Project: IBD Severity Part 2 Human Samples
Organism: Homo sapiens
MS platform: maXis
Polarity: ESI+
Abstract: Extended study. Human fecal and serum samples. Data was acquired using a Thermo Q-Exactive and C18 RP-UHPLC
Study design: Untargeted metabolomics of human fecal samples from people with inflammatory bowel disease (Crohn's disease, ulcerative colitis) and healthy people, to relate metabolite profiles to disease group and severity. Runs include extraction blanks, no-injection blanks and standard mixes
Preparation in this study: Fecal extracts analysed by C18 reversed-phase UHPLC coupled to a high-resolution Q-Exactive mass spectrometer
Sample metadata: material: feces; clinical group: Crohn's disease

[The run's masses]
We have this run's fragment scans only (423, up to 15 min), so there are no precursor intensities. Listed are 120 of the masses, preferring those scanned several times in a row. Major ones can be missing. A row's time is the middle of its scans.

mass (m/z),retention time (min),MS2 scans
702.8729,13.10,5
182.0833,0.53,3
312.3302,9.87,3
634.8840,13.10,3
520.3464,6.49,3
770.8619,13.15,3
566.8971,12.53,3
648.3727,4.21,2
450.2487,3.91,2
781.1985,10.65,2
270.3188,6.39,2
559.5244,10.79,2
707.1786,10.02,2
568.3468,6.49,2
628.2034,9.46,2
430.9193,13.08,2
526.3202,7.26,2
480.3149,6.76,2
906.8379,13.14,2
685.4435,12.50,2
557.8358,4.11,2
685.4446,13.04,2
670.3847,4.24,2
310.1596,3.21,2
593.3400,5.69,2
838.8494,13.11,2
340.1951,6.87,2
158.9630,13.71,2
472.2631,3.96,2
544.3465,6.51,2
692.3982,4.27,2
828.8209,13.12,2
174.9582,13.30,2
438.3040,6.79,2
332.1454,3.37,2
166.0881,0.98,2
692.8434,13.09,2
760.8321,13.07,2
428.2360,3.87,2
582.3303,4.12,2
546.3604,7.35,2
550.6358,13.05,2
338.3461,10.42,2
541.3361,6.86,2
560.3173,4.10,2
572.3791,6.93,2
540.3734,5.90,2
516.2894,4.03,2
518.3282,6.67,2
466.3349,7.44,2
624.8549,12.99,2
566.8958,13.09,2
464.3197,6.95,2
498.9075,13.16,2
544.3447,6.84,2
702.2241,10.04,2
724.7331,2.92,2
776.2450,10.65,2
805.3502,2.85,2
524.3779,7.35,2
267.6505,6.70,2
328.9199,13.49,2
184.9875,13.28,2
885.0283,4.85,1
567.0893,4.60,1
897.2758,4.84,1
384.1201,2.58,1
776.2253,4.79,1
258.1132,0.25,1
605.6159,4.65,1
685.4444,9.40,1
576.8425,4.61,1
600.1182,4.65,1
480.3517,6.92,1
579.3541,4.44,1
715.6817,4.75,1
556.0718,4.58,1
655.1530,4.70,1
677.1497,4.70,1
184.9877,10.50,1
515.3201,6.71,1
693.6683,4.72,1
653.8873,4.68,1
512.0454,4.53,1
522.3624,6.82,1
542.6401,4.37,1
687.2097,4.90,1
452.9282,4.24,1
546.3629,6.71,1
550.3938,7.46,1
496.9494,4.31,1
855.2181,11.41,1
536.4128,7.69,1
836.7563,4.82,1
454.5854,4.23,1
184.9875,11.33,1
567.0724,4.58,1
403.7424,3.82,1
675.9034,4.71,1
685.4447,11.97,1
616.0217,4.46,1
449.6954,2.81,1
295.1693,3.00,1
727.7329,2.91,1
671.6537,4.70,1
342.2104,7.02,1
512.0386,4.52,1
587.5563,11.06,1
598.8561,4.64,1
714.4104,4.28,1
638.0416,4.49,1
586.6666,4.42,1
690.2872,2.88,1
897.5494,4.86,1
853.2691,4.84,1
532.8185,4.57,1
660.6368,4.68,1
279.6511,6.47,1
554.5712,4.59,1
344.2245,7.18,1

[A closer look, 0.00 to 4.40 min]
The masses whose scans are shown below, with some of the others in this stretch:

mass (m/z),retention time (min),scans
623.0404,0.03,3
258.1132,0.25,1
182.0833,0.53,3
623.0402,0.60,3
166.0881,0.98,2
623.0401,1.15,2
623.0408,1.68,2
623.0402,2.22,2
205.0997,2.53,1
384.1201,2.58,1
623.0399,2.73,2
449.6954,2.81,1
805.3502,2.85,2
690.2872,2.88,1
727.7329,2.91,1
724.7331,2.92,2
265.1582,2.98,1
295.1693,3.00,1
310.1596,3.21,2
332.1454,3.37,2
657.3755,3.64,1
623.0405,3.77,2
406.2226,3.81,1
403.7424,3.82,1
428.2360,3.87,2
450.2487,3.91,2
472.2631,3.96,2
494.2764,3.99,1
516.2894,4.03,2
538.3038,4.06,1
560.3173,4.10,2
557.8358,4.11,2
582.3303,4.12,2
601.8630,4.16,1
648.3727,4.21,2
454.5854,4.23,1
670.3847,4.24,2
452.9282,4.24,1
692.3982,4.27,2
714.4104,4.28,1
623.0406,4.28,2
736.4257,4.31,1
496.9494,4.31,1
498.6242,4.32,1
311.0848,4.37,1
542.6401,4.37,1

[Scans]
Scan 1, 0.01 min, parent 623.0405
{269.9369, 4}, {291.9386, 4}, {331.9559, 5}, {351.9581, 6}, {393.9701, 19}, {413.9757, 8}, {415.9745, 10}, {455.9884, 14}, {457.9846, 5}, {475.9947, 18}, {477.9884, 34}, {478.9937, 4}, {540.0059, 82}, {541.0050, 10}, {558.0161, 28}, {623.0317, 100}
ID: Likely inorganic or metal-containing ion. A better scan would help confirm this.

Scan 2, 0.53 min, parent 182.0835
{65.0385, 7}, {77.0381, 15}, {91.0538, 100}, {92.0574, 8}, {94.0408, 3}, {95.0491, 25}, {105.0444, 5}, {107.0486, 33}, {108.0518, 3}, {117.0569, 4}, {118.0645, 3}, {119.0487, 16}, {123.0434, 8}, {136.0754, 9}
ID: Ion formula C9H12NO3+; adduct and structure open. Likely class: Carboxylic acids and derivatives. A better scan would help confirm this.
Fragment ions:
136.0754 C8H10NO+ (loss of CH2O2)
123.0434 C7H7O2+ (loss of C2H5NO)
119.0487 C8H7O+ (loss of CH5NO2)
107.0486 C7H7O+ (loss of C2H5NO2)
95.0491 C6H7O+ (loss of C3H5NO2)
91.0538 C7H7+ (loss of C2H5NO3)
77.0381 C6H5+
65.0385 C5H5+

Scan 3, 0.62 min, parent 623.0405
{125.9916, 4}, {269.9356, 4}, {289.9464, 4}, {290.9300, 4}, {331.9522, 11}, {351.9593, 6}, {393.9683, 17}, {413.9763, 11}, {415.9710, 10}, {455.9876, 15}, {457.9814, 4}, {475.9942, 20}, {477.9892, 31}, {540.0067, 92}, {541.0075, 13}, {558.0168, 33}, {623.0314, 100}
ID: Likely inorganic or metal-containing ion. A better scan would help confirm this.

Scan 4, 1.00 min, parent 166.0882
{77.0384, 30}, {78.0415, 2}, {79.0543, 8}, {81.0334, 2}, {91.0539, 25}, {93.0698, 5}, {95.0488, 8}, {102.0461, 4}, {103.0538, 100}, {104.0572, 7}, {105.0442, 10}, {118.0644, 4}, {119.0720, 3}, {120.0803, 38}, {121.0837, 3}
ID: Tentatively Phenylalanine, NC(Cc1ccccc1)C(=O)O (C9H11NO2, [M+H]+).
Candidates for C9H11NO2 [M+H]+, with the chance of each:
Phenylalanine, NC(Cc1ccccc1)C(=O)O 0.67
something else 0.33
Fragment ions:
120.0803 C8H10N+ (loss of CH2O2)
103.0538 C8H7+ (loss of CH5NO2)
95.0488 C6H7O+ (loss of C3H5NO)
93.0698 C7H9+ (loss of C2H3NO2)
91.0539 C7H7+ (loss of C2H5NO2)
79.0543 C6H7+ (loss of C3H5NO2)
77.0384 C6H5+ (loss of C3H7NO2)

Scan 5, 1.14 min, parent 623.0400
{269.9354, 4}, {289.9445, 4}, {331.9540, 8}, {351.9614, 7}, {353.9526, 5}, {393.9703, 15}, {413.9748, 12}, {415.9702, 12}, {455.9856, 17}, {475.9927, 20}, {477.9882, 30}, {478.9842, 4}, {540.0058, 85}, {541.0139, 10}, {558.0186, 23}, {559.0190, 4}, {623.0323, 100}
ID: Likely inorganic or metal-containing ion. A better scan would help confirm this.

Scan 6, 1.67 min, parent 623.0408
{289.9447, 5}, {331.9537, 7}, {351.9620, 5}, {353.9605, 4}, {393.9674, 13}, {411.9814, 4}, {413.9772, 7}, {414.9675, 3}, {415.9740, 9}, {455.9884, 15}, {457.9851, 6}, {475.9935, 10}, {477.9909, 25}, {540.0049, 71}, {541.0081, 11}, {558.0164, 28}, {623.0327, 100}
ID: Likely inorganic or metal-containing ion. A better scan would help confirm this.

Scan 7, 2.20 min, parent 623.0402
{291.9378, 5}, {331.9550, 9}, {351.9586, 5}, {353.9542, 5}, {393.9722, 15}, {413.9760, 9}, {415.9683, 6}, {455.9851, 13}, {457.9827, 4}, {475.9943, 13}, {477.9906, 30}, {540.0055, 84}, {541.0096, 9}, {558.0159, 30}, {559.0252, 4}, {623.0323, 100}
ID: Likely inorganic or metal-containing ion. A better scan would help confirm this.

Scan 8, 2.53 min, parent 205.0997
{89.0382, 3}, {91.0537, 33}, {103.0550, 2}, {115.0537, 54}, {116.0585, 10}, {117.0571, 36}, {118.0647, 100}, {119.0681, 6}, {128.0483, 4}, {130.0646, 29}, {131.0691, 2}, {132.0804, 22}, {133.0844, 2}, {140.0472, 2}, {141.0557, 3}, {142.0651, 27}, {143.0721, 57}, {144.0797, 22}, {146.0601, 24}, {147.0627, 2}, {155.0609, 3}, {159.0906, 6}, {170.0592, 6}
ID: Tentatively Tryptophan, NC(Cc1c[nH]c2ccccc12)C(=O)O (C11H12N2O2, [M+H]+).
Candidates for C11H12N2O2 [M+H]+, with the chance of each:
Tryptophan, NC(Cc1c[nH]c2ccccc12)C(=O)O 0.51
something else 0.49
Fragment ions:
170.0592 C11H8NO+ (loss of H2O + NH3)
159.0906 C10H11N2+ (loss of CH2O2)
146.0601 C9H8NO+ (loss of C2H5NO)
144.0797 C10H10N+ (loss of CH3NO2)
142.0651 C10H8N+ (loss of CH5NO2)
132.0804 C9H10N+ (loss of C2H3NO2)
130.0646 C9H8N+ (loss of C2H5NO2)
128.0483 C9H6N+ (loss of C2H7NO2)
118.0647 C8H8N+ (loss of C3H5NO2)
115.0537 C9H7+ (loss of C2H6N2O2)
91.0537 C7H7+

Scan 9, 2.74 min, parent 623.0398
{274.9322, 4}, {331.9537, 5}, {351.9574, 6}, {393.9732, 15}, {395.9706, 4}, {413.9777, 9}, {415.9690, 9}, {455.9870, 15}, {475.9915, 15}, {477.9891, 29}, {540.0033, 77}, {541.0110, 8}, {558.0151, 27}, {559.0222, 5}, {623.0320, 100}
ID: Likely inorganic or metal-containing ion. A better scan would help confirm this.

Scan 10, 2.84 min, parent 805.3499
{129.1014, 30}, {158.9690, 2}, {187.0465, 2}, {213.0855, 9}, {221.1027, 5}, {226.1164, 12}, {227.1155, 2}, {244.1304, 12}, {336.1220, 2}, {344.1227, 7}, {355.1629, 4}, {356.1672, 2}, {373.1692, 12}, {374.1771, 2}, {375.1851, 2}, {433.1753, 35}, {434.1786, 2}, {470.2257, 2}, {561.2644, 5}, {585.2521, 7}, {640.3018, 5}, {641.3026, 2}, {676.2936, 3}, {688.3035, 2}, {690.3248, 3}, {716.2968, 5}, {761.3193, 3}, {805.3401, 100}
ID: Ion formula probably C32H53N8O14S+.
Fragment ions:
805.3401 C32H53N8O14S+ (precursor)
676.2936 C27H46N7O11S+
226.1164 C10H16N3O3+
129.1014 C6H13N2O+

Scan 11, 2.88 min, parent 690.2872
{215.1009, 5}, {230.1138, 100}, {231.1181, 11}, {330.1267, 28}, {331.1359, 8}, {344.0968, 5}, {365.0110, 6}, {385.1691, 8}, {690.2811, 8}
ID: Ion formula probably C27H44N7O12S+. A better scan would help confirm this.

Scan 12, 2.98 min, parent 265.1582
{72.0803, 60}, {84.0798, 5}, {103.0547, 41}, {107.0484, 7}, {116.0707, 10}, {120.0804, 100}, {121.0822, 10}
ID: Likely formula C14H20N2O3 ([M+H]+, ion C14H21N2O3+). Likely class: Carboxylic acids and derivatives.
Candidates for C14H20N2O3 [M+H]+, with the chance of each:
Valylphenylalanine, CC(C)C(N)C(=O)NC(Cc1ccccc1)C(=O)O 0.10
something else 0.90
Fragment ions:
120.0804 C8H10N+
116.0707 C5H10NO2+
107.0484 C7H7O+
103.0547 C8H7+
84.0798 C5H10N+
72.0803 C4H10N+

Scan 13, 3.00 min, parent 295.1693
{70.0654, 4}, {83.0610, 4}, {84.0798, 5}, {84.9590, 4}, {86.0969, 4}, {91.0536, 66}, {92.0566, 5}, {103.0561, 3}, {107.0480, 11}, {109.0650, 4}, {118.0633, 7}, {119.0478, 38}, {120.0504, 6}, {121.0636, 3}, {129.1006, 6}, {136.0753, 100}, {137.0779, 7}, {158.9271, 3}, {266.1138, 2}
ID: [M+H]+ of C15H22N2O4; probably H-Tyr-Leu-OH, CC(C)CC(NC(=O)C(N)Cc1ccc(O)cc1)C(=O)O or a near isomer. A better scan would help confirm this.
Candidates for C15H22N2O4 [M+H]+, with the chance of each:
H-Tyr-Leu-OH, CC(C)CC(NC(=O)C(N)Cc1ccc(O)cc1)C(=O)O 0.29
H-Tyr-Ile-OH, CCC(C)C(NC(=O)C(N)Cc1ccc(O)cc1)C(=O)O 0.07
something else 0.64
Fragment ions:
136.0753 C8H10NO+
129.1006 C6H13N2O+
119.0478 C8H7O+
118.0633 C8H8N+
107.0480 C7H7O+
91.0536 C7H7+
84.0798 C5H10N+
70.0654 C4H8N+

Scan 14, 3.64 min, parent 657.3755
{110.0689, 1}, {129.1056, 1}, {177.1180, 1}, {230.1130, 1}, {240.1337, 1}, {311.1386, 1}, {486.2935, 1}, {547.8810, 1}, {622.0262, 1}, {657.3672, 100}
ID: Ion formula probably C28H58NaO15+. Another ion of the same compound would help confirm this.

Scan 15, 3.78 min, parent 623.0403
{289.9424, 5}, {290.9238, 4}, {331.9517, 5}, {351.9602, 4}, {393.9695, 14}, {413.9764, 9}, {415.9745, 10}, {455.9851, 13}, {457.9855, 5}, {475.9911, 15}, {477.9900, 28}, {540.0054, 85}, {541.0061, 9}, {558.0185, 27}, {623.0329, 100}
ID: Likely inorganic or metal-containing ion. A better scan would help confirm this.

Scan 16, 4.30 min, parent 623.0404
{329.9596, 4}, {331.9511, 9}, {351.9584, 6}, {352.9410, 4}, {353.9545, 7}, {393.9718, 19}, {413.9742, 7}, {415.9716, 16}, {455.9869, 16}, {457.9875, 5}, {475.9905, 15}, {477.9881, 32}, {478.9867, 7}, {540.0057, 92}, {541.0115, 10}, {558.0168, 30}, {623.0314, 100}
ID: Likely inorganic or metal-containing ion. A better scan would help confirm this.

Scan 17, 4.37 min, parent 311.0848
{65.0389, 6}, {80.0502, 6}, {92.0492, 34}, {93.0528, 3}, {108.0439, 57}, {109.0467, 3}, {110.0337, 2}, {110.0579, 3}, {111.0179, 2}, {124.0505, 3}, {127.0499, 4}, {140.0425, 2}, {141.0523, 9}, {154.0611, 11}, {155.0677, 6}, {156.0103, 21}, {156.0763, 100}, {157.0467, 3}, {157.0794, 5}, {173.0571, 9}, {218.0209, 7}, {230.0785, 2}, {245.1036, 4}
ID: Tentatively Sulfadimethoxine, COc1cc(NS(=O)(=O)c2ccc(N)cc2)nc(OC)n1 (C12H14N4O4S, [M+H]+). A better scan would help confirm this.
Candidates for C12H14N4O4S [M+H]+, with the chance of each:
Sulfadimethoxine, COc1cc(NS(=O)(=O)c2ccc(N)cc2)nc(OC)n1 0.58
sulphamoprine, COc1cc(OC)nc(NS(=O)(=O)c2ccc(N)cc2)n1 0.07
Sulfadoxine, COc1ncnc(NS(=O)(=O)c2ccc(N)cc2)c1OC 0.04
something else 0.31
Fragment ions:
156.0763 C6H10N3O2+
156.0103 C6H6NO2S+
154.0611 C6H8N3O2+
127.0499 C5H7N2O2+
108.0439 C6H6NO+
92.0492 C6H6N+
80.0502 C5H6N+
65.0389 C5H5+

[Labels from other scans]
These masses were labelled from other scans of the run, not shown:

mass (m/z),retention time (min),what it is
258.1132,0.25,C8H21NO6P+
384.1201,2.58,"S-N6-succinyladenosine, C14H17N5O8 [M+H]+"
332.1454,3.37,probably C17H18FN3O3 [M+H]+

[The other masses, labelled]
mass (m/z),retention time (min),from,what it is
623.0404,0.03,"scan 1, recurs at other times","probably an inorganic or metal-containing ion (perhaps background, or a peak's tail)"
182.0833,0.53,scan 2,probably C9H12NO3+
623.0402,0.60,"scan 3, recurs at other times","probably an inorganic or metal-containing ion (perhaps background, or a peak's tail)"
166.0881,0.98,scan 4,"tentatively Phenylalanine, C9H11NO2 [M+H]+"
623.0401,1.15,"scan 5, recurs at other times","probably an inorganic or metal-containing ion (perhaps background, or a peak's tail)"
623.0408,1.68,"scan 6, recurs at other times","probably an inorganic or metal-containing ion (perhaps background, or a peak's tail)"
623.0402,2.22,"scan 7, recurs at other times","probably an inorganic or metal-containing ion (perhaps background, or a peak's tail)"
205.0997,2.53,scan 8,"tentatively Tryptophan, C11H12N2O2 [M+H]+"
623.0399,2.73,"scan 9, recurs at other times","probably an inorganic or metal-containing ion (perhaps background, or a peak's tail)"
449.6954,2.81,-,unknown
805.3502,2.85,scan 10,tentatively C32H53N8O14S+
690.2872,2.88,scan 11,tentatively C27H44N7O12S+
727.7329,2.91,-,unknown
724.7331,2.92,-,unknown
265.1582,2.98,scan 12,probably C14H20N2O3 [M+H]+
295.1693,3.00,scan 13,"likely H-Tyr-Leu-OH or an isomer, C15H22N2O4 [M+H]+"
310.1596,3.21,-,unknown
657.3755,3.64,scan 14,tentatively C28H58NaO15+
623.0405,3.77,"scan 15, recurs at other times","probably an inorganic or metal-containing ion (perhaps background, or a peak's tail)"
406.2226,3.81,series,"probably an ethoxylated polymer, in a series 44.026 Da apart in neutral mass"
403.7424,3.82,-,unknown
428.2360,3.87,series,"probably an ethoxylated polymer, in a series 44.026 Da apart in neutral mass"
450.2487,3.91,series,"probably an ethoxylated polymer, in a series 44.026 Da apart in neutral mass"
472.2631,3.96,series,"probably an ethoxylated polymer, in a series 44.026 Da apart in neutral mass"
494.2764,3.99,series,"probably an ethoxylated polymer, in a series 44.026 Da apart in neutral mass"
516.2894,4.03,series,"probably an ethoxylated polymer, in a series 44.026 Da apart in neutral mass"
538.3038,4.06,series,"probably an ethoxylated polymer, in a series 44.026 Da apart in neutral mass"
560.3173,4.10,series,"probably an ethoxylated polymer, in a series 44.026 Da apart in neutral mass"
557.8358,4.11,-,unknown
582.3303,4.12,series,"probably an ethoxylated polymer, in a series 44.026 Da apart in neutral mass"
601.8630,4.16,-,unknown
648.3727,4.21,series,"probably an ethoxylated polymer, in a series 44.026 Da apart in neutral mass"
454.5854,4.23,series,"probably an ethoxylated polymer, in a series 44.026 Da apart in neutral mass"
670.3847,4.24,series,"probably an ethoxylated polymer, in a series 44.026 Da apart in neutral mass"
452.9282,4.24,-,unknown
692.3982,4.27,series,"probably an ethoxylated polymer, in a series 44.026 Da apart in neutral mass"
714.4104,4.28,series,"probably an ethoxylated polymer, in a series 44.026 Da apart in neutral mass"
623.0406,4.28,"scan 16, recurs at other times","probably an inorganic or metal-containing ion (perhaps background, or a peak's tail)"
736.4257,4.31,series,"probably an ethoxylated polymer, in a series 44.026 Da apart in neutral mass"
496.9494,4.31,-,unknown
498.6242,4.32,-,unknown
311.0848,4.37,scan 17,"tentatively Sulfadimethoxine, C12H14N4O4S [M+H]+, often an added standard"
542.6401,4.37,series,"probably an ethoxylated polymer, in a series 44.026 Da apart in neutral mass"